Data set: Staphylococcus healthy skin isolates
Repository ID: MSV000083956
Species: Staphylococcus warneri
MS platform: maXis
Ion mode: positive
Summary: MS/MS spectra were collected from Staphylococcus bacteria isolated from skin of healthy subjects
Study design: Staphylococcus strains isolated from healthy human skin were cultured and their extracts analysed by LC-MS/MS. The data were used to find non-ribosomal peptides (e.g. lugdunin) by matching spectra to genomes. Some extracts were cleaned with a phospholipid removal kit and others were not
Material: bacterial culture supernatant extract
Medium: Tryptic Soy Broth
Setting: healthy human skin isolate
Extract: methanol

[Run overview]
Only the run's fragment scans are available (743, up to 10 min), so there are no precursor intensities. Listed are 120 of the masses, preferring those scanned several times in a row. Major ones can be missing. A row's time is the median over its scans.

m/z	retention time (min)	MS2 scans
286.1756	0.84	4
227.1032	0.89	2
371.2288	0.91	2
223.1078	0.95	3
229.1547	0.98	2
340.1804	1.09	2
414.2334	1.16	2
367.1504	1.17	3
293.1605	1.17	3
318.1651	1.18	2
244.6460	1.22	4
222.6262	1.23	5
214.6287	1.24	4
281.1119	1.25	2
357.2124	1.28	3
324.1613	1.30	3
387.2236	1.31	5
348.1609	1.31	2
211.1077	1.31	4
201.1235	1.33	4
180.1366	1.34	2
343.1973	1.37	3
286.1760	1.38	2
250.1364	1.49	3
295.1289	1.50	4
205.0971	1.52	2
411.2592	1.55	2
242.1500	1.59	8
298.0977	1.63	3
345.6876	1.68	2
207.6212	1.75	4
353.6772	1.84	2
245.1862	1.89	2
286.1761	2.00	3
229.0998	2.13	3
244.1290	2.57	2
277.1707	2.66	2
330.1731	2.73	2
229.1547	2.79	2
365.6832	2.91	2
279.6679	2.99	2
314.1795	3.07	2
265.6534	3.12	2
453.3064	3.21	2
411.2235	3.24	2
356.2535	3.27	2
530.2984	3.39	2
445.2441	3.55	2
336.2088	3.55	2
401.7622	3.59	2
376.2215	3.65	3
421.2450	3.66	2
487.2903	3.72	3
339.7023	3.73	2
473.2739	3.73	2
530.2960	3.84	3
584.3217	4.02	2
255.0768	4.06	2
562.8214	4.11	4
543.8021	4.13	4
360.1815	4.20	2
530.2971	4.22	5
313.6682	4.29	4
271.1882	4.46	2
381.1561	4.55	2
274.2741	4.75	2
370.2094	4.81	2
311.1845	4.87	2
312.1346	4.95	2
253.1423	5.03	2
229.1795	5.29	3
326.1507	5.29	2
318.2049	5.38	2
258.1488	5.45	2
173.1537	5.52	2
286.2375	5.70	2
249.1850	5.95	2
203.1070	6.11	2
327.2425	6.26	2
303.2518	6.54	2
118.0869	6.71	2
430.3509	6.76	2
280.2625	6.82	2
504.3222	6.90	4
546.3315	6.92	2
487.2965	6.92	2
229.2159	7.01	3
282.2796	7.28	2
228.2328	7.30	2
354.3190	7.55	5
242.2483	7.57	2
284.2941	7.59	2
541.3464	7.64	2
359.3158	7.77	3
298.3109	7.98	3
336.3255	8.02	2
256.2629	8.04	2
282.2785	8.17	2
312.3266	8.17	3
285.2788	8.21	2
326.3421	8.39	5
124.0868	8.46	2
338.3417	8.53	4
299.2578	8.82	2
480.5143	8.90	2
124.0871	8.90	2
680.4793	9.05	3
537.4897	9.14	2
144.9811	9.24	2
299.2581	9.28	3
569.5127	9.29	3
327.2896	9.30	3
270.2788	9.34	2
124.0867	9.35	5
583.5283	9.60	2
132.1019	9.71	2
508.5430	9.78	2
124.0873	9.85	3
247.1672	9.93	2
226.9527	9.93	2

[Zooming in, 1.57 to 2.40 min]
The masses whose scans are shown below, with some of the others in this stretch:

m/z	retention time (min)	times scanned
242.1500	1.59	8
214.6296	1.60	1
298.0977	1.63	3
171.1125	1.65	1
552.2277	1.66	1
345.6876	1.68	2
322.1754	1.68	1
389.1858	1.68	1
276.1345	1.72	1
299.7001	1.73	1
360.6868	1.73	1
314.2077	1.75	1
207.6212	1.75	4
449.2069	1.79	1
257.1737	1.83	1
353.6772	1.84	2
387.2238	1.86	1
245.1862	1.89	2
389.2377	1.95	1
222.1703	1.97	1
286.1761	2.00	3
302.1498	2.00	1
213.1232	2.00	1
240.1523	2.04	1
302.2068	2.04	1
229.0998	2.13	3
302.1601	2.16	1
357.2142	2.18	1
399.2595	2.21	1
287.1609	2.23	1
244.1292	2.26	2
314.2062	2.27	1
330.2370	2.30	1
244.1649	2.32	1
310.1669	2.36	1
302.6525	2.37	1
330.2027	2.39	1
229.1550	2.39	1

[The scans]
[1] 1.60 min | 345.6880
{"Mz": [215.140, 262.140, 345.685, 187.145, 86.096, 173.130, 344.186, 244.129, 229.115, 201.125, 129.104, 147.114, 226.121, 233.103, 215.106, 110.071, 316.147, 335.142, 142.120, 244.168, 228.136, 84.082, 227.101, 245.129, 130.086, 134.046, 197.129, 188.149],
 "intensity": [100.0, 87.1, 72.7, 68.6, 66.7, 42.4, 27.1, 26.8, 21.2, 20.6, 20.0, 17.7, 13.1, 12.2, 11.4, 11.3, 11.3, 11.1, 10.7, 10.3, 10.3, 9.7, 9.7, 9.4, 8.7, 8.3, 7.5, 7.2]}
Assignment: Low-mass fragments fit 86.096 C5H12N+, 84.082 C5H10N+. Possible markers: 86.096 (leucine or isoleucine immonium).

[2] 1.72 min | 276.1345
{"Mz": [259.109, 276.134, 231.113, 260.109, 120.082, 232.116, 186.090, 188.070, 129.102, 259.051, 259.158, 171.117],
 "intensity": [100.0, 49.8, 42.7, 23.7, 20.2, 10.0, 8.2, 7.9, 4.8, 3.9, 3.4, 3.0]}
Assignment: [M+H]+ of C14H17N3O3; a weak lead is Cyclo(S-Phe-S-Gln), NC(=O)CCC1NC(=O)C(Cc2ccccc2)NC1=O or something close to it.
Annotated peaks: 276.134: C14H18N3O3+ (precursor); 259.109: C14H15N2O3+; 231.113: C13H15N2O2+; 188.070: C11H10NO2+; 186.090: C12H12NO+; 129.102: C6H13N2O+; 120.082: C8H10N+

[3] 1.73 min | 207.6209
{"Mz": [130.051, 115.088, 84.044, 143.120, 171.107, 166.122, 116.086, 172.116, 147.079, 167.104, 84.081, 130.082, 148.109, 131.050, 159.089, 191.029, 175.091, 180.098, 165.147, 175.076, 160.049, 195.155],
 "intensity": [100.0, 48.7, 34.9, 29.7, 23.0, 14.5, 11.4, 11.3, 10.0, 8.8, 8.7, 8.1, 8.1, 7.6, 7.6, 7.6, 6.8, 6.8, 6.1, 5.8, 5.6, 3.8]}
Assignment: No confident match or formula.

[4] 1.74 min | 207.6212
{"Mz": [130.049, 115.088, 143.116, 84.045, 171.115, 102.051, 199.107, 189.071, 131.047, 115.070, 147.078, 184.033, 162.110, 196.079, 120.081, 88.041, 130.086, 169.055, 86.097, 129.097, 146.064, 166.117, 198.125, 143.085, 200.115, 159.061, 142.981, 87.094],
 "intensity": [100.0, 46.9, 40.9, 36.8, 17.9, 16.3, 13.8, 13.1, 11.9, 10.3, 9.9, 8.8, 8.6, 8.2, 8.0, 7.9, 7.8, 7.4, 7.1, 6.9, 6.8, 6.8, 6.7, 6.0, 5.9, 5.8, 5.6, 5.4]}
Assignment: Unassigned.

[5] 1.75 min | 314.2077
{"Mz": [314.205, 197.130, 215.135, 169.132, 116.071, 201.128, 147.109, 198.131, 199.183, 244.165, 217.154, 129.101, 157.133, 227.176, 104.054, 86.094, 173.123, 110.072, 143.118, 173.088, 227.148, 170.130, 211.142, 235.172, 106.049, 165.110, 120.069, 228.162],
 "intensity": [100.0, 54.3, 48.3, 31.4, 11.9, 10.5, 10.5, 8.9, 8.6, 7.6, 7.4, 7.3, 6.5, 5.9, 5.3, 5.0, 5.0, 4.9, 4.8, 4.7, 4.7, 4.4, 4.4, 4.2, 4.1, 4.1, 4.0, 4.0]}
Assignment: C15H28N3O4+; most likely C15H27N3O4 as [M+H]+. No structure assigned. A better scan would help confirm this.
Ranked candidates for C15H27N3O4 [M+H]+: Pro-Val-Val, CC(C)C(NC(=O)C(NC(=O)C1CCCN1)C(C)C)C(=O)O (42%); Val-Pro-Val, CC(C)C(N)C(=O)N1CCCC1C(=O)NC(C(=O)O)C(C)C (4%); none of these (54%)
Annotated peaks: 314.205: C15H28N3O4+ (precursor); 244.165: C11H22N3O3+; 227.176: C12H23N2O2+; 217.154: C10H21N2O3+; 211.142: C11H19N2O2+; 201.128: C14H17O+; 199.183: C11H23N2O+; 197.130: C10H17N2O2+; 170.130: C8H16N3O+; 169.132: C9H17N2O+; 157.133: C8H17N2O+; 143.118: C7H15N2O+; 129.101: C6H13N2O+; 116.071: C5H10NO2+; 110.072: C5H8N3+; 106.049: C3H8NO3+

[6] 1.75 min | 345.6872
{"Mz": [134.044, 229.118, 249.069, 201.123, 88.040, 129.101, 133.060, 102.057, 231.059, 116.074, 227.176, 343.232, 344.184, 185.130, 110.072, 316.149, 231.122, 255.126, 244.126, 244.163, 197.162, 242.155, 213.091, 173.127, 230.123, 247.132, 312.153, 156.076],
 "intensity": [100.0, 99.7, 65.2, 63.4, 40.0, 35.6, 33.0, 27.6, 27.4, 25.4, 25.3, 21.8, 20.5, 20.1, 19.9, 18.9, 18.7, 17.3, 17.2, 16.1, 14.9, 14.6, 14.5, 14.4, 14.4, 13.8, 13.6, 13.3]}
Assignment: Low-mass fragments fit 102.057 C4H8NO2+, 88.040 C3H6NO2+.

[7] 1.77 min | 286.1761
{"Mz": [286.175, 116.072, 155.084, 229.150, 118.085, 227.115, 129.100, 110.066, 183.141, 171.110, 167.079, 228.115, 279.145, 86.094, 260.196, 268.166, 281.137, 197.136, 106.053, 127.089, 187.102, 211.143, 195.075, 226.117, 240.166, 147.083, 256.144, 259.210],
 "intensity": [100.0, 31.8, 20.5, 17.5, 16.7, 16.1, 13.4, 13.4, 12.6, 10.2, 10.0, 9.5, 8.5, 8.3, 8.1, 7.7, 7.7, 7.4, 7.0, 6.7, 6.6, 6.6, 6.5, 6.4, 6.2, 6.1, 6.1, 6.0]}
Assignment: The ion is C13H24N3O4+. A better scan would help confirm this.

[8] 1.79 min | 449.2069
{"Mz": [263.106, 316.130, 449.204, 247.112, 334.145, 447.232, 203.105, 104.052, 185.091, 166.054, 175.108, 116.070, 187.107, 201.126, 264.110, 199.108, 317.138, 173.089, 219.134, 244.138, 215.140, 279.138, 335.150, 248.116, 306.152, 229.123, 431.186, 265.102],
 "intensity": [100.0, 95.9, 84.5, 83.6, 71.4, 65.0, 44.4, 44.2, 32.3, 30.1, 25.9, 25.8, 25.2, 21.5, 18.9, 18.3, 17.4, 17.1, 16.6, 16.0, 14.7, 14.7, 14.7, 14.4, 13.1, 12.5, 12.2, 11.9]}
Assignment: [M+H]+ of C18H32N4O7S; a weak lead is CSCCC(NC(=O)C(NC(=O)C(N)C(C)O)C(C)O)C(=O)N1CCCC1C(=O)O or something close to it.
Ranked candidates for C18H32N4O7S [M+H]+: CSCCC(NC(=O)C(NC(=O)C(N)C(C)O)C(C)O)C(=O)N1CCCC1C(=O)O (38%); none of these (62%)
Annotated peaks: 449.204: C18H33N4O7S+ (precursor); 334.145: C13H24N3O5S+; 265.102: C9H17N2O7+; 263.106: C10H19N2O4S+; 244.138: C12H22NO2S+; 219.134: C9H19N2O4+; 215.140: C10H19N2O3+; 199.108: C9H15N2O3+; 187.107: C8H15N2O3+; 185.091: C8H13N2O3+; 175.108: C7H15N2O3+; 166.054: C5H12NO3S+; 116.070: C5H10NO2+; 104.052: C4H10NS+

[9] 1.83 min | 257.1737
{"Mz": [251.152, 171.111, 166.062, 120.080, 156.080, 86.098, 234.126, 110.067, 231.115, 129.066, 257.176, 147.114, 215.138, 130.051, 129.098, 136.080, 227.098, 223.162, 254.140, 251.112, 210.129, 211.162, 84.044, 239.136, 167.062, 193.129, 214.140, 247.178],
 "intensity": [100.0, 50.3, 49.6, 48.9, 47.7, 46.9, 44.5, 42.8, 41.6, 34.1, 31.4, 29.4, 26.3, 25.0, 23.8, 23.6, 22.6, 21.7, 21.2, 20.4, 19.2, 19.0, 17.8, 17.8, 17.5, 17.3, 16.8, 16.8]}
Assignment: Low-mass fragments fit 86.098 C5H12N+. Possible markers: 86.098 (leucine or isoleucine immonium).

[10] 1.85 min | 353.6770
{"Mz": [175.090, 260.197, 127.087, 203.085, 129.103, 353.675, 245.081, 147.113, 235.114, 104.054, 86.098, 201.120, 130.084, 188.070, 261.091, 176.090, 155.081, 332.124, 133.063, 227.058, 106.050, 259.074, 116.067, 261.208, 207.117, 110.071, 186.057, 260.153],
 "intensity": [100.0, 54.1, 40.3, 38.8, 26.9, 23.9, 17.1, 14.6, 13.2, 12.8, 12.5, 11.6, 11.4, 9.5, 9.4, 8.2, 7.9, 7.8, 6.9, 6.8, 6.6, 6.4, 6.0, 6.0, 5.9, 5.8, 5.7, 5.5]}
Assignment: Low-mass fragments fit 86.098 C5H12N+.

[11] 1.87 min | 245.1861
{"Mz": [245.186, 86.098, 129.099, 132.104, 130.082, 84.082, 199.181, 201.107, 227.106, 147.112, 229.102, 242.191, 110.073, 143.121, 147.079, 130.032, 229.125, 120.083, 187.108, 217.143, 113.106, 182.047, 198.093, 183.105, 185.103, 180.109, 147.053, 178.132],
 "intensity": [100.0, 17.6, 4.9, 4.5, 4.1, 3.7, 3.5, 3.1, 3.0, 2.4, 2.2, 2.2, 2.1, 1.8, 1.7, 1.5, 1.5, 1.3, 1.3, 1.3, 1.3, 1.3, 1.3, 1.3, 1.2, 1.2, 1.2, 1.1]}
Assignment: C12H25N2O3+; most likely C12H24N2O3 as [M+H]+. No structure assigned. Likely class: Carboxylic acids and derivatives.
Annotated peaks: 245.186: C12H25N2O3+ (precursor); 199.181: C11H23N2O+; 187.108: C8H15N2O3+; 147.112: C6H15N2O2+; 113.106: C6H13N2+; 86.098: C5H12N+; 84.082: C5H10N+

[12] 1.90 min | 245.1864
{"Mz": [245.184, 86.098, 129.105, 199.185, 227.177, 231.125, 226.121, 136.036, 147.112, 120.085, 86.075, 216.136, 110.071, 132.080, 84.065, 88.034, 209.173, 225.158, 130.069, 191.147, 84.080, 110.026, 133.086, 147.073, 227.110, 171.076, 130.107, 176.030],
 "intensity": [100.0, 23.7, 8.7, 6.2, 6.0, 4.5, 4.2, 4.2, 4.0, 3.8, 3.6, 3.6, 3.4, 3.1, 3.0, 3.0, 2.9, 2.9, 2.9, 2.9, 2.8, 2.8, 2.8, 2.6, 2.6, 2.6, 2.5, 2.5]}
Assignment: The ion is C12H25N2O3+. A better scan would help confirm this.

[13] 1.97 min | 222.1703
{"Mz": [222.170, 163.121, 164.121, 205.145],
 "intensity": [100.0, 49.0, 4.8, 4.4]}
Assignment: Candidate ion formulas, none certain: C10H24NO4+, score 0.41.

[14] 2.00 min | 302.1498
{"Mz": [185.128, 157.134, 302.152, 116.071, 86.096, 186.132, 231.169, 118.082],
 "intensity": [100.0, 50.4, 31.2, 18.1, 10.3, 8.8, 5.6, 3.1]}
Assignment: Ion formula probably C16H20N3O3+. Another ion of the same compound would help confirm this.

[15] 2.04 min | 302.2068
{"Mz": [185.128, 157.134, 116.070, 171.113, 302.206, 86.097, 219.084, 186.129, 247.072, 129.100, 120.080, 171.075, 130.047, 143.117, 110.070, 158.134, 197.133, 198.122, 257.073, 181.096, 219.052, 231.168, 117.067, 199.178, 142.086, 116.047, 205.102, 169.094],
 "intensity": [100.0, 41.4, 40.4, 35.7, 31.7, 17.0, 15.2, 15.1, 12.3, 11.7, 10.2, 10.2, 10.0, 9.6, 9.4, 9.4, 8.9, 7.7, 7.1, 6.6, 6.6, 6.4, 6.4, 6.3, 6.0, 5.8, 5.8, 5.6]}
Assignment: C14H28N3O4+; most likely C14H27N3O4 as [M+H]+. No structure assigned. A better scan would help confirm this.
Ranked candidates for C14H27N3O4 [M+H]+: Ala-Leu-Val, CC(C)CC(NC(=O)C(C)N)C(=O)NC(C(=O)O)C(C)C (16%); Ala-Ile-Val, CCC(C)C(NC(=O)C(C)N)C(=O)NC(C(=O)O)C(C)C (8%); Ala-Val-Leu, CC(C)CC(NC(=O)C(NC(=O)C(C)N)C(C)C)C(=O)O (3%); none of these (73%)
Annotated peaks: 302.206: C14H28N3O4+ (precursor); 231.168: C11H23N2O3+; 198.122: C9H16N3O2+; 185.128: C9H17N2O2+; 171.113: C8H15N2O2+; 171.075: C7H11N2O3+; 157.134: C8H17N2O+; 143.117: C7H15N2O+; 142.086: C7H12NO2+; 129.100: C6H13N2O+; 120.080: C8H10N+; 117.067: C4H9N2O2+; 116.070: C5H10NO2+; 110.070: C5H8N3+; 86.097: C5H12N+

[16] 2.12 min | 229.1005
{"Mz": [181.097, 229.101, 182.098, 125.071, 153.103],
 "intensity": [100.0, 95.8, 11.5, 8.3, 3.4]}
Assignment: [M+H]+ of C10H16N2O2S; a weak lead is cyclo(methionylpropyl), CSCCC1NC(=O)C2CCCN2C1=O or something close to it.
Annotated peaks: 229.101: C10H17N2O2S+ (precursor); 181.097: C9H13N2O2+; 125.071: C6H9N2O+

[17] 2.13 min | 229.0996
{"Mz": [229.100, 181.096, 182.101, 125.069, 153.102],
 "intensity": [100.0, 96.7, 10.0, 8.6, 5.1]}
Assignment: [M+H]+ of C10H16N2O2S; a weak lead is cyclo(methionylpropyl), CSCCC1NC(=O)C2CCCN2C1=O or something close to it.
Annotated peaks: 229.100: C10H17N2O2S+ (precursor); 181.096: C9H13N2O2+; 153.102: C8H13N2O+; 125.069: C6H9N2O+

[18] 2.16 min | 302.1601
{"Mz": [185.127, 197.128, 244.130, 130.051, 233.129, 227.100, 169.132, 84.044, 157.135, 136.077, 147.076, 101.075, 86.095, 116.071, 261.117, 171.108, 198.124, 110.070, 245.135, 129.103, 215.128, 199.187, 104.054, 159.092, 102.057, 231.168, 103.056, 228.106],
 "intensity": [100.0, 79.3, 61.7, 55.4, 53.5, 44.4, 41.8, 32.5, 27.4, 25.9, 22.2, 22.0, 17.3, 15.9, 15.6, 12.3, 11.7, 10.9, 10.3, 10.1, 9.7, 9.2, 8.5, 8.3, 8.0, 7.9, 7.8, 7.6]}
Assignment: Low-mass fragments fit 116.071 C5H10NO2+, 86.095 C5H12N+. Possible markers: 86.095 (leucine or isoleucine immonium).

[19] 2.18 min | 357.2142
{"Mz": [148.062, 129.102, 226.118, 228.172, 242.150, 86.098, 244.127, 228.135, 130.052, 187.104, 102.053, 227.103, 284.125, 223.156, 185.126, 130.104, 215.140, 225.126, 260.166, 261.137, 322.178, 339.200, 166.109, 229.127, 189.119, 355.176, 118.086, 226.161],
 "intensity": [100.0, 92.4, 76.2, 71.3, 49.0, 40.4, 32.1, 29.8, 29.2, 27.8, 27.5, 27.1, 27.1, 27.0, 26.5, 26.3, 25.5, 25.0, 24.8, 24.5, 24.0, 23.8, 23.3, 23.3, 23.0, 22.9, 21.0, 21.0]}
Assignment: C16H29N4O5+; most likely C16H28N4O5 as [M+H]+. No structure assigned. A better scan would help confirm this.
Ranked candidates for C16H28N4O5 [M+H]+: Pro-Gln-Ile, CCC(C)C(NC(=O)C(CCC(N)=O)NC(=O)C1CCCN1)C(=O)O (14%); none of these (86%)
Annotated peaks: 339.200: C16H27N4O4+; 322.178: C16H24N3O4+; 284.125: C12H18N3O5+; 261.137: C13H17N4O2+; 244.127: C10H18N3O4+; 242.150: C11H20N3O3+; 229.127: C9H17N4O3+; 228.172: C11H22N3O2+; 228.135: C10H18N3O3+; 227.103: C10H15N2O4+; 226.118: C10H16N3O3+; 215.140: C10H19N2O3+; 185.126: C9H17N2O2+; 148.062: C5H10NO4+; 129.102: C6H13N2O+; 118.086: C5H12NO2+; 86.098: C5H12N+

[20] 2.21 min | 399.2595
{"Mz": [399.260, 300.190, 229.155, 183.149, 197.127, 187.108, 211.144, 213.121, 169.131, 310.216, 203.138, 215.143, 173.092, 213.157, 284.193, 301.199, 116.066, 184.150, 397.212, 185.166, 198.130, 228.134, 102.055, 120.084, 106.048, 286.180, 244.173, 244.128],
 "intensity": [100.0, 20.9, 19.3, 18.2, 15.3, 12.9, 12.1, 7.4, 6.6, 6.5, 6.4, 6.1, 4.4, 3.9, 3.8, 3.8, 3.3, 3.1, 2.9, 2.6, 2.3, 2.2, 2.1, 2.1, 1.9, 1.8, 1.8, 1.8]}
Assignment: C19H35N4O5+; most likely C19H34N4O5 as [M+H]+. No structure assigned.
Annotated peaks: 399.260: C19H35N4O5+ (precursor); 300.190: C14H26N3O4+; 286.180: C18H24NO2+; 244.128: C10H18N3O4+; 229.155: C11H21N2O3+; 228.134: C10H18N3O3+; 215.143: C15H19O+; 213.157: C11H21N2O2+; 211.144: C11H19N2O2+; 203.138: C9H19N2O3+; 197.127: C10H17N2O2+; 187.108: C8H15N2O3+; 185.166: C10H21N2O+; 183.149: C10H19N2O+; 173.092: C7H13N2O3+; 102.055: C4H8NO2+

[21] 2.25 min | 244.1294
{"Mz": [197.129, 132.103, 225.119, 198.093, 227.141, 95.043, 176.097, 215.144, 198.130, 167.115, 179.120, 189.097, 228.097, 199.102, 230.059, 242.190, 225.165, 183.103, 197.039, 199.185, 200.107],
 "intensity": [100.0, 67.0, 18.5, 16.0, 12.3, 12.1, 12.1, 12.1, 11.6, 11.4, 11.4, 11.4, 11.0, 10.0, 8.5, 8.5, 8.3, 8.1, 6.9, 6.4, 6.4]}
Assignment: Ion formula probably C10H18N3O4+. A better scan would help confirm this.

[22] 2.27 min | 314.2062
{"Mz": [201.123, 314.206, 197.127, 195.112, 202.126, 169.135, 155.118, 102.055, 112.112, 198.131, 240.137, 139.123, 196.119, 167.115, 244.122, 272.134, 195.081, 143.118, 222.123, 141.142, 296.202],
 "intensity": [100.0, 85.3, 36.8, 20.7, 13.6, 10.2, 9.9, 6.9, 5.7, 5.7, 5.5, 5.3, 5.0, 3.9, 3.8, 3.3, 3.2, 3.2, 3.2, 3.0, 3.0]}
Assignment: C15H28N3O4+; most likely C15H27N3O4 as [M+H]+. No structure assigned.
Annotated peaks: 314.206: C15H28N3O4+ (precursor); 201.123: C9H17N2O3+; 197.127: C10H17N2O2+; 195.112: C10H15N2O2+; 155.118: C8H15N2O+; 139.123: C8H15N2+; 112.112: C7H14N+; 102.055: C4H8NO2+

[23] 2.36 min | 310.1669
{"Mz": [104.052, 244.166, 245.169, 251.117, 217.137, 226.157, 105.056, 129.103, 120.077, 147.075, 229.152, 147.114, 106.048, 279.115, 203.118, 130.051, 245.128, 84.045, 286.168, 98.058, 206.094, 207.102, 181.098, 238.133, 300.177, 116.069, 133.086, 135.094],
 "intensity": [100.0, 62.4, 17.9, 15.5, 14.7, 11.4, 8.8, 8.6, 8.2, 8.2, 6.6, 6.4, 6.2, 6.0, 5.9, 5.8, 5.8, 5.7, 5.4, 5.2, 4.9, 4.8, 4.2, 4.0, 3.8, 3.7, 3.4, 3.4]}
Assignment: Low-mass fragments fit 147.075 C5H11N2O3+, 106.048 C3H8NO3+, 84.045 C4H6NO+.

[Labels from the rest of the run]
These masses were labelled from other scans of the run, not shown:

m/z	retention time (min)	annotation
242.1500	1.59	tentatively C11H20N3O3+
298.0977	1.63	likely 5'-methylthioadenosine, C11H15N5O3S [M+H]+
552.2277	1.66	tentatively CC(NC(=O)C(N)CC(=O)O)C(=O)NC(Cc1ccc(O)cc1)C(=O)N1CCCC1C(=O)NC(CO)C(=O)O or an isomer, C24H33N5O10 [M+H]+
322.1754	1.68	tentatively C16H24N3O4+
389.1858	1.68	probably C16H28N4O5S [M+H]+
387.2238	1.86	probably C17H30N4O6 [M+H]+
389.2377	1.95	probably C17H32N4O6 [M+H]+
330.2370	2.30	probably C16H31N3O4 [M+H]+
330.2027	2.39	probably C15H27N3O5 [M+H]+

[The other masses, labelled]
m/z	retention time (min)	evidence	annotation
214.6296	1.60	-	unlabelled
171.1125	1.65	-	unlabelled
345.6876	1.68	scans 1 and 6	unlabelled
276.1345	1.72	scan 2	tentatively Cyclo(S-Phe-S-Gln) or an isomer, C14H17N3O3 [M+H]+
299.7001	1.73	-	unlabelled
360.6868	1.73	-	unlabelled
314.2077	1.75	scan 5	probably C15H27N3O4 [M+H]+
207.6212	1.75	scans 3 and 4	unlabelled
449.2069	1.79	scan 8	tentatively CSCCC(NC(=O)C(NC(=O)C(N)C(C)O)C(C)O)C(=O)N1CCCC1C(=O)O or an isomer, C18H32N4O7S [M+H]+
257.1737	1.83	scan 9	unlabelled
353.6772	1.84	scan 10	unlabelled
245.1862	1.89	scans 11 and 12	probably C12H24N2O3 [M+H]+
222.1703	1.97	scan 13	unlabelled
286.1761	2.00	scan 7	probably C13H24N3O4+
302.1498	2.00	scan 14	tentatively C16H20N3O3+
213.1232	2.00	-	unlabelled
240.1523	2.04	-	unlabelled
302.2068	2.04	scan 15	probably C14H27N3O4 [M+H]+
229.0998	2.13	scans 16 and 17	tentatively cyclo(methionylpropyl) or an isomer, C10H16N2O2S [M+H]+
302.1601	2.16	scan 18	unlabelled
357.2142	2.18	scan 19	probably C16H28N4O5 [M+H]+
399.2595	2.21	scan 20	probably C19H34N4O5 [M+H]+
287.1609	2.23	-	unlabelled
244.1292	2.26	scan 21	tentatively C10H18N3O4+
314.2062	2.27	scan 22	probably C15H27N3O4 [M+H]+
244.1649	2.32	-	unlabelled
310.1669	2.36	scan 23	unlabelled
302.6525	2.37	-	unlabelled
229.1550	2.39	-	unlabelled